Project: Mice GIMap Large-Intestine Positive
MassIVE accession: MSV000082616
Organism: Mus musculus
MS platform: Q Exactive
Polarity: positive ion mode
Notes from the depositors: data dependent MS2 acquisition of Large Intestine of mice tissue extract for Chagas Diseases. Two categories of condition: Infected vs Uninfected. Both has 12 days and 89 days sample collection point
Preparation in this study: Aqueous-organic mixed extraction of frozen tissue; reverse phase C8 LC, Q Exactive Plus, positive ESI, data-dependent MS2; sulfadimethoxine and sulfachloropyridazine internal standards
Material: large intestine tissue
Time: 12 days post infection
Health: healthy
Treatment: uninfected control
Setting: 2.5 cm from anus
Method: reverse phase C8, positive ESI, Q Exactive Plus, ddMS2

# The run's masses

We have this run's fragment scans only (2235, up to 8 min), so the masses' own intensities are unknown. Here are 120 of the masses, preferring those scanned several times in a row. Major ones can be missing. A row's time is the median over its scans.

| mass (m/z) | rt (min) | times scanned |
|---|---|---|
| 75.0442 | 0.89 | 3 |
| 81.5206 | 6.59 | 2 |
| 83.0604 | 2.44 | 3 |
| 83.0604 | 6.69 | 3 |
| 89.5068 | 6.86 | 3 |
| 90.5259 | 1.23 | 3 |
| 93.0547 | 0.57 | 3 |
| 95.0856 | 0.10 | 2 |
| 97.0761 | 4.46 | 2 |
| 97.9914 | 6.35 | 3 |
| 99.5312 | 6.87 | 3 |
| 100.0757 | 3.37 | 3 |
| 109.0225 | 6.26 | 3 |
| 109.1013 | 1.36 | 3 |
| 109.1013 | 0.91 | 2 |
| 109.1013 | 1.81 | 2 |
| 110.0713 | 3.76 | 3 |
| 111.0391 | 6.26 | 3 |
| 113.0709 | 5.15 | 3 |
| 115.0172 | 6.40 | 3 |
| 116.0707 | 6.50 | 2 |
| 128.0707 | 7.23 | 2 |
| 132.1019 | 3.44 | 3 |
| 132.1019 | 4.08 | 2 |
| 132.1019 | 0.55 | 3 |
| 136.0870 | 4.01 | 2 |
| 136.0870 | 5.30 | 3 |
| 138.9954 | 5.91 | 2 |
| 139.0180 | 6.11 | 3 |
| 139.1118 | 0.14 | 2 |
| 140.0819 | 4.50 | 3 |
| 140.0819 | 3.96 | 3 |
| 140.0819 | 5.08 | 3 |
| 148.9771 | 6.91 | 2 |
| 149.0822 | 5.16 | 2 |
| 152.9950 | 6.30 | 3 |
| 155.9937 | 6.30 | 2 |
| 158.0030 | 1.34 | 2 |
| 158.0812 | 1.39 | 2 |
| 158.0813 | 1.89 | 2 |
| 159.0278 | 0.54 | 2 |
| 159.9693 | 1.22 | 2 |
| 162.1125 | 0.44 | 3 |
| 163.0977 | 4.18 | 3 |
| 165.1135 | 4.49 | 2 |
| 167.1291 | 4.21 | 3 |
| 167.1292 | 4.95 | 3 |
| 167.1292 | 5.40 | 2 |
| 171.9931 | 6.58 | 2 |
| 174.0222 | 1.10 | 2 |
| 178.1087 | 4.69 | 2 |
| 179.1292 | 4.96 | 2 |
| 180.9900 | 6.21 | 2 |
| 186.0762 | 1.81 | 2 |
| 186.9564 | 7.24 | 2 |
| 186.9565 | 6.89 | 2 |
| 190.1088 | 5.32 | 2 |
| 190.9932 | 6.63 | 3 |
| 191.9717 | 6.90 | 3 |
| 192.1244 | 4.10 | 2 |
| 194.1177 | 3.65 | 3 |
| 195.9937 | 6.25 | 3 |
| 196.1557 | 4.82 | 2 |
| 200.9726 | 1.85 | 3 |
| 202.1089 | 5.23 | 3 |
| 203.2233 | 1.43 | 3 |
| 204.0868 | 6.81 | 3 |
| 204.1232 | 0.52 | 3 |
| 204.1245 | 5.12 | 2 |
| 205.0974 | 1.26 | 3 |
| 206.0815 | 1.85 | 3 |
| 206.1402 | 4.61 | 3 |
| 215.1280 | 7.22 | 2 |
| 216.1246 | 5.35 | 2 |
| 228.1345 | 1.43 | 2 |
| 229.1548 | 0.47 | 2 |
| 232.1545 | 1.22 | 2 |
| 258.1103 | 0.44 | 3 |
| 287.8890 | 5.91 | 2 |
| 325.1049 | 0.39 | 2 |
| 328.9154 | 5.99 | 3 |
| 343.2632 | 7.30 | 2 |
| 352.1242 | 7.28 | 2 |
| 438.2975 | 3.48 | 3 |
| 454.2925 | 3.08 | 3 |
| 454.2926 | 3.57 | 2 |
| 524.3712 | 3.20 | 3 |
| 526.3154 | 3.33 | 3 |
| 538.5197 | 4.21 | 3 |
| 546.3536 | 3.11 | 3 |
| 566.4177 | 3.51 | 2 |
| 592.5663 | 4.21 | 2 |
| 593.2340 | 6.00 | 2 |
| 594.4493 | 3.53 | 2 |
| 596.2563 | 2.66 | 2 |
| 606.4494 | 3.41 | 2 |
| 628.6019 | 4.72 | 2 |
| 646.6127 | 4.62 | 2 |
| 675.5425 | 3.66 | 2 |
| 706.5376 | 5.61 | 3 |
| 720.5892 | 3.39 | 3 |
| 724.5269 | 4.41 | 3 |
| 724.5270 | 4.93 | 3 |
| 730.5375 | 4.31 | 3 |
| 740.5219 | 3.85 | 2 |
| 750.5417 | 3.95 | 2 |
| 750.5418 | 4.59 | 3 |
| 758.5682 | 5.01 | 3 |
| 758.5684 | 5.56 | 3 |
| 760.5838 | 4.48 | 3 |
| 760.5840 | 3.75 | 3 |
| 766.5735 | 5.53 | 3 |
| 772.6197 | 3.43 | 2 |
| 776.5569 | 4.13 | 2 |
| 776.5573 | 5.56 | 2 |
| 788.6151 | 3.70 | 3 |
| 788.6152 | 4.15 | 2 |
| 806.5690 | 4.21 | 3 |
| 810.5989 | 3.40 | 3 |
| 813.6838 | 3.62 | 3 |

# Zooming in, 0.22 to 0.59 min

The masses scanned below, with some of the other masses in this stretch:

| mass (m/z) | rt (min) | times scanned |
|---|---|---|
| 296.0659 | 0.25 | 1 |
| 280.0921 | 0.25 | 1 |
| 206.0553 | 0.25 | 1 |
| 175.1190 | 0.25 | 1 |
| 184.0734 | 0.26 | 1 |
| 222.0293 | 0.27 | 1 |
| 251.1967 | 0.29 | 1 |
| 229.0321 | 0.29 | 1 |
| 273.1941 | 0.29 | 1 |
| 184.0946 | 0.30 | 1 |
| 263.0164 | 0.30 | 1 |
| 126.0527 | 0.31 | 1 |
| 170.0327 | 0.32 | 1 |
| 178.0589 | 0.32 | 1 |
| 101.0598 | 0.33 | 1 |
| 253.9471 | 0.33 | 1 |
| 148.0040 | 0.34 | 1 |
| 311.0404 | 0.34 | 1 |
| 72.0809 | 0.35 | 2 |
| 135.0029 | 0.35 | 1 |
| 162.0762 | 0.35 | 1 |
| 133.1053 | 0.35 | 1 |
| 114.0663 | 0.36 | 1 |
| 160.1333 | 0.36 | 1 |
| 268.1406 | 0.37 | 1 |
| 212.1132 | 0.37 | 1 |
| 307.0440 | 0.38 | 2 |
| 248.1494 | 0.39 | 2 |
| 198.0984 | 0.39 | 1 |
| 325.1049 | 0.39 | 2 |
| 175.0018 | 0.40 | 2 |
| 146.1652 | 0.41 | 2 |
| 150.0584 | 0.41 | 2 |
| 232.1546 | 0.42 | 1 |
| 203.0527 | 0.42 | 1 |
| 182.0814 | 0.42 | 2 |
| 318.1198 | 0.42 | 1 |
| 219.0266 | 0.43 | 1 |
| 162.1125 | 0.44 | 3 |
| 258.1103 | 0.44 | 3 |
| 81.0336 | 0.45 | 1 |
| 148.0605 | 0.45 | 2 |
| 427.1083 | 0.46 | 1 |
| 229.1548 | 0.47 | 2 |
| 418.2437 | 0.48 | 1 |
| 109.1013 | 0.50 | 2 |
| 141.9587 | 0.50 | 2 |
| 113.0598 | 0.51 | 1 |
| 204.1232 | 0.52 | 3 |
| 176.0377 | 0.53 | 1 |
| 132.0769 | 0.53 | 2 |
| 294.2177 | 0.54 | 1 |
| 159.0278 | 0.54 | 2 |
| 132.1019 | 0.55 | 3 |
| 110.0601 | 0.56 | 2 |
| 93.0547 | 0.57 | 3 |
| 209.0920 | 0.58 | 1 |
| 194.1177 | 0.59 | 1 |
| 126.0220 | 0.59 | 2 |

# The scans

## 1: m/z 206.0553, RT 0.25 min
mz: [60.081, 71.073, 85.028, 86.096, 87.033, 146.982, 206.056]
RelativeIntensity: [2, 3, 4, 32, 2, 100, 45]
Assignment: [M+Na]+ of C5H14NO4P, probably Phosphocholine, C[N+](C)(C)CCOP(=O)([O-])O.
Chance of each structure for C5H14NO4P [M+Na]+:
- 0.90 Phosphocholine, C[N+](C)(C)CCOP(=O)([O-])O
- 0.10 none of these
Peak assignments:
- 86.096 = C5H12N+ (H2NaO4P lost)
- 146.982 = C2H5NaO4P+ (C3H9N lost)
- 206.056 = C5H14NNaO4P+ (precursor)

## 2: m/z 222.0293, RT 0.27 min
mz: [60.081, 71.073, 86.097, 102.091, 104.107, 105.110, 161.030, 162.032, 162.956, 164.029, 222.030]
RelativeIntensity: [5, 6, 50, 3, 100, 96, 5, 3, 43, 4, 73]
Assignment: Appears at about the same time as scan 1, and together they fit one molecule, C5H14NO4P, as [M+Na]+ there and [M+K]+ here. [M+K]+ of C5H14NO4P, probably Phosphocholine, C[N+](C)(C)CCOP(=O)([O-])O.
Chance of each structure for C5H14NO4P [M+K]+:
- 0.81 Phosphocholine, C[N+](C)(C)CCOP(=O)([O-])O
- 0.19 none of these
Peak assignments:
- 60.081 = C3H10N+ protonated trimethylamine
- 86.097 = C5H12N+ (H2KO4P lost)
- 104.107 = C5H14NO+ choline
- 162.956 = C2H5KO4P+ (C3H9N lost)
- 222.030 = C5H14KNO4P+ (precursor)

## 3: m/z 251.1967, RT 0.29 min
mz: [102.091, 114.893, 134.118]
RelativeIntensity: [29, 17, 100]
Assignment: Ion formula C11H27N2O4+; adduct and structure open.
Chance of each structure for C11H23NO4 [M+NH4]+:
- 0.31 tert-butyl N,N-bis(2-methoxyethyl)carbamate, COCCN(CCOC)C(=O)OC(C)(C)C
- 0.69 none of these
Peak assignments:
- 102.091 = C5H12NO+ (C6H15NO3 lost)
- 134.118 = C6H16NO2+ (C5H11NO2 lost)

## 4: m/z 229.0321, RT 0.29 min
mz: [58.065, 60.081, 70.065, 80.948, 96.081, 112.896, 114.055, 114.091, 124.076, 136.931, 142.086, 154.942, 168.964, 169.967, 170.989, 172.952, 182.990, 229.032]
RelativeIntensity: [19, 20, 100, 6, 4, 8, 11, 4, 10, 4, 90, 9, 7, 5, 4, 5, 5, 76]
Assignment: Unknown.

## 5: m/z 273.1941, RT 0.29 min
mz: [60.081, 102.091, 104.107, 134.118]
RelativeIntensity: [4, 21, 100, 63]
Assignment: Fragments with one fitting formula: 134.118 C6H16NO2+, 104.107 C5H14NO+, 102.091 C5H12NO+. Possible markers: 104.107 (choline).

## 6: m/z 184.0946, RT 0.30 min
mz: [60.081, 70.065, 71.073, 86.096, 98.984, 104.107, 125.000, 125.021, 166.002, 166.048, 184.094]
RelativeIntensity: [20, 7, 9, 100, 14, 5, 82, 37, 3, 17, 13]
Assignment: Ion C7H15NNaO3+, likely [M+Na]+ of C7H15NO3; structure open. Likely class: Organonitrogen compounds. Another ion of the same compound would help confirm this.
Peak assignments:
- 60.081 = C3H10N+ (C4H5NaO3 lost)
- 70.065 = C4H8N+ (C3H7NaO3 lost)
- 86.096 = C5H12N+ (C2H3NaO3 lost)
- 104.107 = C5H14NO+ (C2HNaO2 lost)
- 125.021 = C4H6NaO3+ (C3H9N lost)
- 184.094 = C7H15NNaO3+ (precursor)

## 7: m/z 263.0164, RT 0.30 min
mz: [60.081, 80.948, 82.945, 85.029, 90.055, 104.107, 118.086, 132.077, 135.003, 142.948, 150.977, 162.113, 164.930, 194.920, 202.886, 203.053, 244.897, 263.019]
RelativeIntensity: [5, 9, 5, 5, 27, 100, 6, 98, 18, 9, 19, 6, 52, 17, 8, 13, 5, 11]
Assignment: Fragments with one fitting formula: 85.029 C4H5O2+.

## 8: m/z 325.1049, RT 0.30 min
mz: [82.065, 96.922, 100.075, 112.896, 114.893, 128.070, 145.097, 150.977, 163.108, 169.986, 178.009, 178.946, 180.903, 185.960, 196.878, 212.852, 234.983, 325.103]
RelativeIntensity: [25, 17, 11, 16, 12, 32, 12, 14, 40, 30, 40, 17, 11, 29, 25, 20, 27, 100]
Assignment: Fragments with one fitting formula: 163.108 C6H15N2O3+, 145.097 C6H13N2O2+, 128.070 C6H10NO2+, 82.065 C5H8N+.

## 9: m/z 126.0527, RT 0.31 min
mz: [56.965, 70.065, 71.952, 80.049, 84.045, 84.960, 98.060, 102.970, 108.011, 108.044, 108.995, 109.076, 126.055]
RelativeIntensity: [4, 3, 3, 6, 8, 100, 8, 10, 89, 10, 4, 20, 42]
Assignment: Best ion formula, uncertain: C6H8NO2+.

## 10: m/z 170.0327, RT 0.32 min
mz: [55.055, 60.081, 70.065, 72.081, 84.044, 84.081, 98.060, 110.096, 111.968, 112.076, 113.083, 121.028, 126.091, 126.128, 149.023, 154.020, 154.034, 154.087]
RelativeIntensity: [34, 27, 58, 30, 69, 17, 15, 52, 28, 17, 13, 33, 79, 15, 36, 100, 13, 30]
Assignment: Best ion formula, uncertain: C4H9KN3O2+. Another ion of the same compound would help confirm this. Some main peaks are unassigned, so the spectrum may be mixed.

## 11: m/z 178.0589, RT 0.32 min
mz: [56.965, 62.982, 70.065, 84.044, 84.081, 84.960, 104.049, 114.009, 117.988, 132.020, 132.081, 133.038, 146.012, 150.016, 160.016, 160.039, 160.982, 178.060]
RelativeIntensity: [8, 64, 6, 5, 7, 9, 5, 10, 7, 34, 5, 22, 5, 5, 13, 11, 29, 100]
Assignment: Best ion formula, uncertain: C6H9N3NaO2+.

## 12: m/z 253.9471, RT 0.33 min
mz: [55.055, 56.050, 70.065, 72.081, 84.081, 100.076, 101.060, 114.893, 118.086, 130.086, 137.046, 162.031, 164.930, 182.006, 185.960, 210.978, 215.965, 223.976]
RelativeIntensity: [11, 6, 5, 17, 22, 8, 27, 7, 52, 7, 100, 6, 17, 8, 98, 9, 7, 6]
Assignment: Not annotated.

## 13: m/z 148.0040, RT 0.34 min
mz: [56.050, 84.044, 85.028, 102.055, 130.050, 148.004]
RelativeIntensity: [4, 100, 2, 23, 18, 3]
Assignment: Ion formula C2H7NNaO3S+; adduct and structure open. Another ion of the same compound would help confirm this. Some main peaks are unassigned, so the spectrum may be mixed.

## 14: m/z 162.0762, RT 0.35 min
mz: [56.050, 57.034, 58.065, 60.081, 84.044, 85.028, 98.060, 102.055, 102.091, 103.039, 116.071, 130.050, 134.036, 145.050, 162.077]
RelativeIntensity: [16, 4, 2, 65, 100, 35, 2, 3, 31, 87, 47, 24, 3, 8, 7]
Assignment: [M+H]+ of C6H11NO4; best candidate, uncertain: Glutamic acid gamma methyl ester, COC(=O)CCC(N)C(=O)O.
Chance of each structure for C6H11NO4 [M+H]+:
- 0.68 Glutamic acid gamma methyl ester, COC(=O)CCC(N)C(=O)O
- 0.03 methyl glutamate, COC(=O)C(N)CCC(=O)O
- 0.29 none of these
Peak assignments:
- 56.050 = C3H6N+ (C3H6O4 lost)
- 60.081 = C3H10N+ (C3H2O4 lost)
- 84.044 = C4H6NO+ (C2H6O3 lost)
- 85.028 = C4H5O2+ (C2H7NO2 lost)
- 103.039 = C4H7O3+ (C2H5NO lost)
- 116.071 = C5H10NO2+ (CH2O2 lost)
- 130.050 = C5H8NO3+ (CH4O lost)
- 145.050 = C6H9O4+ (NH3 lost)
- 162.077 = C6H12NO4+ (precursor)

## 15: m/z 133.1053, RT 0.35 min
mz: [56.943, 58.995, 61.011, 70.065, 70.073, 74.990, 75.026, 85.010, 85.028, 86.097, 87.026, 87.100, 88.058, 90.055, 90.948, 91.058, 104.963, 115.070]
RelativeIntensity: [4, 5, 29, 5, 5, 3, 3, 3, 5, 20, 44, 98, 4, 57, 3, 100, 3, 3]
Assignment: Ion formula C6H14NO2+; adduct and structure open. The selected precursor is its M+1 isotope peak.

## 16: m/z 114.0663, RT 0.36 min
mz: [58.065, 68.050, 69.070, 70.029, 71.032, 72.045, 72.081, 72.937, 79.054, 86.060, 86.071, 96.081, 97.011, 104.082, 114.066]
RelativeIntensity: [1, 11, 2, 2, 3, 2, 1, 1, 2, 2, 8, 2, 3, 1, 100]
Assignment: Ion formula C4H8N3O+; adduct and structure open.

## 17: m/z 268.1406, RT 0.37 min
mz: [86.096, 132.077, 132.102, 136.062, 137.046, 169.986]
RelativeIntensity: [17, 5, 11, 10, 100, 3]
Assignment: Ion C11H18N5O3+, likely [M+H]+ of C11H17N5O3; structure open.
Peak assignments:
- 86.096 = C5H12N+ (C6H6N4O3 lost)
- 132.077 = C4H10N3O2+ (C7H8N2O lost)
- 132.102 = C6H14NO2+ (C5H4N4O lost)
- 136.062 = C5H6N5+ (C6H12O3 lost)
- 137.046 = C5H5N4O+ (C6H13NO2 lost)

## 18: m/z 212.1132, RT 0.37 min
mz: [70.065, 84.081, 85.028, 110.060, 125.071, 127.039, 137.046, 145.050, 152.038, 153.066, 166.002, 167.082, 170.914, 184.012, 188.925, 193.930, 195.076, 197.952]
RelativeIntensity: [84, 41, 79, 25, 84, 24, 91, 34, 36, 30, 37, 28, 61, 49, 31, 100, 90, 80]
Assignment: Fragments with one fitting formula: 167.082 C8H11N2O2+, 153.066 C7H9N2O2+, 137.046 C5H5N4O+, 125.071 C6H9N2O+.

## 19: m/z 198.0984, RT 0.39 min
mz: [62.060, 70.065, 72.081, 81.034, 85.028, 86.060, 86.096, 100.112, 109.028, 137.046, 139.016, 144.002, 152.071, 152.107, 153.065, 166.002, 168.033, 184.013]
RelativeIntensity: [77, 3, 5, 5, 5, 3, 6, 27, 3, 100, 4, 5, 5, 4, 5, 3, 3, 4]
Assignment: Fragments with one fitting formula: 137.046 C5H5N4O+, 62.060 C2H8NO+.

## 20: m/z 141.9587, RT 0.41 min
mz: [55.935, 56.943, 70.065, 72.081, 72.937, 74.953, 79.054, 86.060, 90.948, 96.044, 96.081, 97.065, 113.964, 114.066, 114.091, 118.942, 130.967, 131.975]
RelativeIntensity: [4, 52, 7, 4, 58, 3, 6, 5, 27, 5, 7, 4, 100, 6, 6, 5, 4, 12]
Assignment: Reads as inorganic or metal-containing ion.

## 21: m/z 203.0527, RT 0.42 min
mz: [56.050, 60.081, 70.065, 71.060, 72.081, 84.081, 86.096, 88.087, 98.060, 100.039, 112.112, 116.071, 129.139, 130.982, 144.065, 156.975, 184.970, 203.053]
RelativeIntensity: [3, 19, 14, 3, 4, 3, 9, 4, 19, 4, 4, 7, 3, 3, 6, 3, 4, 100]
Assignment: Fragments with one fitting formula: 100.039 C4H6NO2+, 98.060 C5H8NO+, 71.060 C3H7N2+, 56.050 C3H6N+.

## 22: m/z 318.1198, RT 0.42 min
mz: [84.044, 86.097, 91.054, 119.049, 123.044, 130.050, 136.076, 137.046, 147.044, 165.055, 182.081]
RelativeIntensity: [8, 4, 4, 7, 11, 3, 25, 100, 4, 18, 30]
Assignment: Formula candidates: C14H16N5O4+, score 0.89. If right, neutral C14H15N5O4, [M+H]+. Assuming C14H16N5O4+: peaks explained: 182.081 C9H12NO3+, 165.055 C9H9O3+, 137.046 C5H5N4O+, 136.076 C8H10NO+, 123.044 C7H7O2+, 119.049 C8H7O+, 84.044 C4H6NO+.

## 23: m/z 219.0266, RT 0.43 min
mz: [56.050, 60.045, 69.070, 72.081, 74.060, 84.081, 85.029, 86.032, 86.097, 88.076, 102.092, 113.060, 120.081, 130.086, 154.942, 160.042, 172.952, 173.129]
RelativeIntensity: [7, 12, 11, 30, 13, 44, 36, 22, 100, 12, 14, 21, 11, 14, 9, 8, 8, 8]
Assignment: Fragments with one fitting formula: 85.029 C4H5O2+, 74.060 C3H8NO+, 60.045 C2H6NO+, 56.050 C3H6N+.

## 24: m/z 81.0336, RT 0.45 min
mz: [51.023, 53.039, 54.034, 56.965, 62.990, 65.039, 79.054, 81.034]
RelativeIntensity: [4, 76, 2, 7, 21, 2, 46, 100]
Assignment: Ion formula C5H5O+; adduct and structure open.
Peak assignments:
- 51.023 = C4H3+ (CH2O lost)
- 53.039 = C4H5+ (CO lost)
- 81.034 = C5H5O+ (precursor)

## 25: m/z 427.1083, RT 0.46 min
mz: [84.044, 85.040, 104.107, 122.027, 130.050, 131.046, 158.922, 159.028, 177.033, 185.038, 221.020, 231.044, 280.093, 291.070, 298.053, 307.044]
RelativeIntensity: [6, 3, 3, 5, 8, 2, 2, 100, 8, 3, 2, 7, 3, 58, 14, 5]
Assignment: Fragments with one fitting formula: 130.050 C5H8NO3+, 84.044 C4H6NO+.

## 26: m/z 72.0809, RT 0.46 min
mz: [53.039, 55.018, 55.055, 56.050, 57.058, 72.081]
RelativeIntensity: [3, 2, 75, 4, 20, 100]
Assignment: Ion formula C4H10N+; adduct and structure open.
Peak assignments:
- 55.055 = C4H7+ (NH3 lost)
- 56.050 = C3H6N+ (CH4 lost)
- 72.081 = C4H10N+ (precursor)

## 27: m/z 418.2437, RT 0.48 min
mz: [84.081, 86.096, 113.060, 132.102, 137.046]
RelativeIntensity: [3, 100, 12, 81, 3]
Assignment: Best ion formula, uncertain: C20H36NO8+.
Peak assignments:
- 86.096 = C5H12N+
- 113.060 = C6H9O2+
- 132.102 = C6H14NO2+

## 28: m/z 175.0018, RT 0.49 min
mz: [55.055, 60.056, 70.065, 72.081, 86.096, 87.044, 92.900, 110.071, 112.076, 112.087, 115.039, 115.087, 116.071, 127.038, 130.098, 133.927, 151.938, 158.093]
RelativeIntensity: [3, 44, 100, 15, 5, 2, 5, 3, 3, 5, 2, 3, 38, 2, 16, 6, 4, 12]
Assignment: Unknown.

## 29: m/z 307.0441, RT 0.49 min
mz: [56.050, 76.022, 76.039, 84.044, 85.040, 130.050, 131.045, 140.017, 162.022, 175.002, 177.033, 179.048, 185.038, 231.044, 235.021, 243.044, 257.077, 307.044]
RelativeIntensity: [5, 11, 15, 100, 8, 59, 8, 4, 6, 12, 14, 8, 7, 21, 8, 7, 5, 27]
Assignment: Neutral losses: C5H8O4 to 175.002. Fragments with one fitting formula: 130.050 C5H8NO3+, 85.040 C3H5N2O+, 84.044 C4H6NO+, 76.039 C2H6NO2+. Possible markers: 84.044 (glutamate or glutamine fragment). Formula candidates: C8H12N4O7P+, score 0.24.

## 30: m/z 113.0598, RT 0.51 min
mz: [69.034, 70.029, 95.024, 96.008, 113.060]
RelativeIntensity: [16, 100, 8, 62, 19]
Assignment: Ion C6H9O2+, likely [M+H]+ of C6H8O2; structure open.

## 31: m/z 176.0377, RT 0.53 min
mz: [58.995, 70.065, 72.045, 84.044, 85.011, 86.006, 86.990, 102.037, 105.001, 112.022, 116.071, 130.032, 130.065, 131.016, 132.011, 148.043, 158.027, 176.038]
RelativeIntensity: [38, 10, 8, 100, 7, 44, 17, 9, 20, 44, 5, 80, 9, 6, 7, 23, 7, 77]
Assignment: Ion formula C6H10NO3S+; adduct and structure open.
Chance of each structure:
- 0.13 2-acetyl-1,3-thiazolidine-4-carboxylic acid, CC(=O)C1NC(C(=O)O)CS1 as [M+H]+
- 0.03 Lactoylcysteine, CC(O)C(=O)NC(CS)C(=O)O as [M+H-H2O]+
- 0.84 none of these
Peak assignments:
- 58.995 = C2H3S+ (C4H7NO3 lost)
- 70.065 = C4H8N+ (C2H2O3S lost)
- 72.045 = C3H6NO+ (C3H4O2S lost)
- 84.044 = C4H6NO+ (C2H4O2S lost)
- 85.011 = C4H5S+ (C2H5NO3 lost)
- 86.006 = C3H4NS+ (C3H6O3 lost)
- 86.990 = C3H3OS+ (C3H7NO2 lost)
- 102.037 = C4H8NS+ (C2H2O3 lost)
- 105.001 = C3H5O2S+ (C3H5NO lost)
- 112.022 = C5H6NS+ (CH2O2 + H2O lost)
- 116.071 = C5H10NO2+ (COS lost)
- 130.032 = C5H8NOS+ (CH2O2 lost)
- 131.016 = C5H7O2S+ (CH3NO lost)
- 132.011 = C4H6NO2S+ (C2H4O lost)
- 148.043 = C5H10NO2S+ (CO lost)
- 158.027 = C6H8NO2S+ (H2O lost)
- 176.038 = C6H10NO3S+ (precursor)

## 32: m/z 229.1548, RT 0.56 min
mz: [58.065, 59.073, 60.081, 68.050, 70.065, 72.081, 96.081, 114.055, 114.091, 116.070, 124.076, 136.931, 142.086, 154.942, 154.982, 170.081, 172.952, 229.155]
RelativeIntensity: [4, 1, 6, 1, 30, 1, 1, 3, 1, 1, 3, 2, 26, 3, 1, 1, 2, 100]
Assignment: [M]+ of C11H21N2O3; best candidate, uncertain: Tmap, CC(C(=O)N1CCCC1C(=O)[O-])[N+](C)(C)C. Likely class: Carboxylic acids and derivatives.
Chance of each structure for C11H20N2O3 [M]+:
- 0.69 Tmap, CC(C(=O)N1CCCC1C(=O)[O-])[N+](C)(C)C
- 0.31 none of these
Peak assignments:
- 58.065 = C3H8N+ (C8H13NO3 lost)
- 60.081 = C3H10N+ (C8H11NO3 lost)
- 70.065 = C4H8N+ (C7H13NO3 lost)
- 114.055 = C5H8NO2+ (C6H13NO lost)
- 114.091 = C6H12NO+ (C5H9NO2 lost)
- 124.076 = C7H10NO+ (C4H11NO2 lost)
- 142.086 = C7H12NO2+ (C4H9NO lost)
- 229.155 = C11H21N2O3+ (precursor)

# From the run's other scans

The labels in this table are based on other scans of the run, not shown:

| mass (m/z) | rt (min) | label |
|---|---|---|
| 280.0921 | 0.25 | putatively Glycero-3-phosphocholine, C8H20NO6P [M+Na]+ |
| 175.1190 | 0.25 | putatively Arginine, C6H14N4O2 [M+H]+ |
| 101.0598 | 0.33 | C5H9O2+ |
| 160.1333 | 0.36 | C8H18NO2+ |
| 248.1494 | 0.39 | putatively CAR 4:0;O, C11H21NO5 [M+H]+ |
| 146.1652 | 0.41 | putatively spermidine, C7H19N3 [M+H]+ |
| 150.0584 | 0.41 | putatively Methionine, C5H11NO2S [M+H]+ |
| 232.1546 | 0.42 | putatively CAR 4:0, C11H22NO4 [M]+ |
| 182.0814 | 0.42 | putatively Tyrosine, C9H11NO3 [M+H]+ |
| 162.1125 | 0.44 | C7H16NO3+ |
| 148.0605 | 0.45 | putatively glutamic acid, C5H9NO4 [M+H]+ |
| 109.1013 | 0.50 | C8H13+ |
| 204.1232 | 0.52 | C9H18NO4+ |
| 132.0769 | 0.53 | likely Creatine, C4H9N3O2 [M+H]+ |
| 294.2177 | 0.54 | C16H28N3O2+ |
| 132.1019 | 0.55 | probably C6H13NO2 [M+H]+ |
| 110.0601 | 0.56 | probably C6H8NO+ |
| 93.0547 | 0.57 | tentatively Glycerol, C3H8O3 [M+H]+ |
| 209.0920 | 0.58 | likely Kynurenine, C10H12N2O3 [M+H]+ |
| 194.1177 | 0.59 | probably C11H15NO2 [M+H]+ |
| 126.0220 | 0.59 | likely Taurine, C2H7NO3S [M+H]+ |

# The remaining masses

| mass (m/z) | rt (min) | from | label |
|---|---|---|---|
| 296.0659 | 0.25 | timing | probably [M+K]+ of the molecule that gives 280.0921 (putatively Glycero-3-phosphocholine) |
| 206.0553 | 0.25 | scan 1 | likely Phosphocholine, C5H14NO4P [M+Na]+ |
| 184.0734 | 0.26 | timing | probably [M+H]+ of the molecule that gives 206.0553 (likely Phosphocholine) |
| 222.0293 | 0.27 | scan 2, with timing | probably [M+K]+ of the molecule that gives 206.0553 (likely Phosphocholine) |
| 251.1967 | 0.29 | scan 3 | C11H27N2O4+ |
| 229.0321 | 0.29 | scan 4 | unknown |
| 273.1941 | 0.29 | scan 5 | unknown |
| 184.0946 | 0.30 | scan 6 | probably C7H15NO3 [M+Na]+ |
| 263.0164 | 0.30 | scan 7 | unknown |
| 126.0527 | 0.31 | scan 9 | tentatively C6H8NO2+ |
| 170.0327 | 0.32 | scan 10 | tentatively C4H9KN3O2+ (the spectrum may be mixed) |
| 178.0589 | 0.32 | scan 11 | tentatively C6H9N3NaO2+ |
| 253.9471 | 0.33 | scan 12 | unknown |
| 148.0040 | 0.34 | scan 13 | probably C2H7NNaO3S+ (the spectrum may be mixed) |
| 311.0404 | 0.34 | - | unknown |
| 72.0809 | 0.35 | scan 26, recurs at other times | C4H10N+ (perhaps background, or a peak's tail) |
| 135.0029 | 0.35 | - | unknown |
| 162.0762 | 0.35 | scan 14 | tentatively Glutamic acid gamma methyl ester, C6H11NO4 [M+H]+ |
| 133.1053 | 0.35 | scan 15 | perhaps an isotope peak of C6H14NO2+ |
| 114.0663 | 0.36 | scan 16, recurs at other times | probably C4H8N3O+ (perhaps background, or a peak's tail) |
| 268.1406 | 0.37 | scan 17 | probably C11H17N5O3 [M+H]+ |
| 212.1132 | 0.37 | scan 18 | unknown |
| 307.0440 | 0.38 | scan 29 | unknown |
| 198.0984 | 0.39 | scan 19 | unknown |
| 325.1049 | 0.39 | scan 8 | unknown |
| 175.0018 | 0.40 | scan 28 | unknown |
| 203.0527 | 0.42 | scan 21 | unknown |
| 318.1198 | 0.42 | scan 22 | unknown |
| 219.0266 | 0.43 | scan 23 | unknown |
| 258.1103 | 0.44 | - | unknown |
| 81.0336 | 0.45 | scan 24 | C5H5O+ |
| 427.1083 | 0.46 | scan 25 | unknown |
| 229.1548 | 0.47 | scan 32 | tentatively Tmap, C11H21N2O3 [M]+ |
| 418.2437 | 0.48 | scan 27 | tentatively C20H36NO8+ |
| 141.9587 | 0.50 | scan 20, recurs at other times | probably an inorganic or metal-containing ion (perhaps background, or a peak's tail) |
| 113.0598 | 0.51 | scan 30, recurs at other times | probably C6H8O2 [M+H]+ (perhaps background, or a peak's tail) |
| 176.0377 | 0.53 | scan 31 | C6H10NO3S+ |
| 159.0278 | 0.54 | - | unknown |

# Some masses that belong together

- At 0.25 min, 2 masses probably come from one molecule, putatively Glycero-3-phosphocholine (C8H20NO6P): 280.0921 [M+Na]+ and 296.0659 [M+K]+.
- At 0.25 min, 3 masses probably come from one molecule, likely Phosphocholine (C5H14NO4P): 206.0553 [M+Na]+, 184.0734 [M+H]+ and 222.0293 [M+K]+.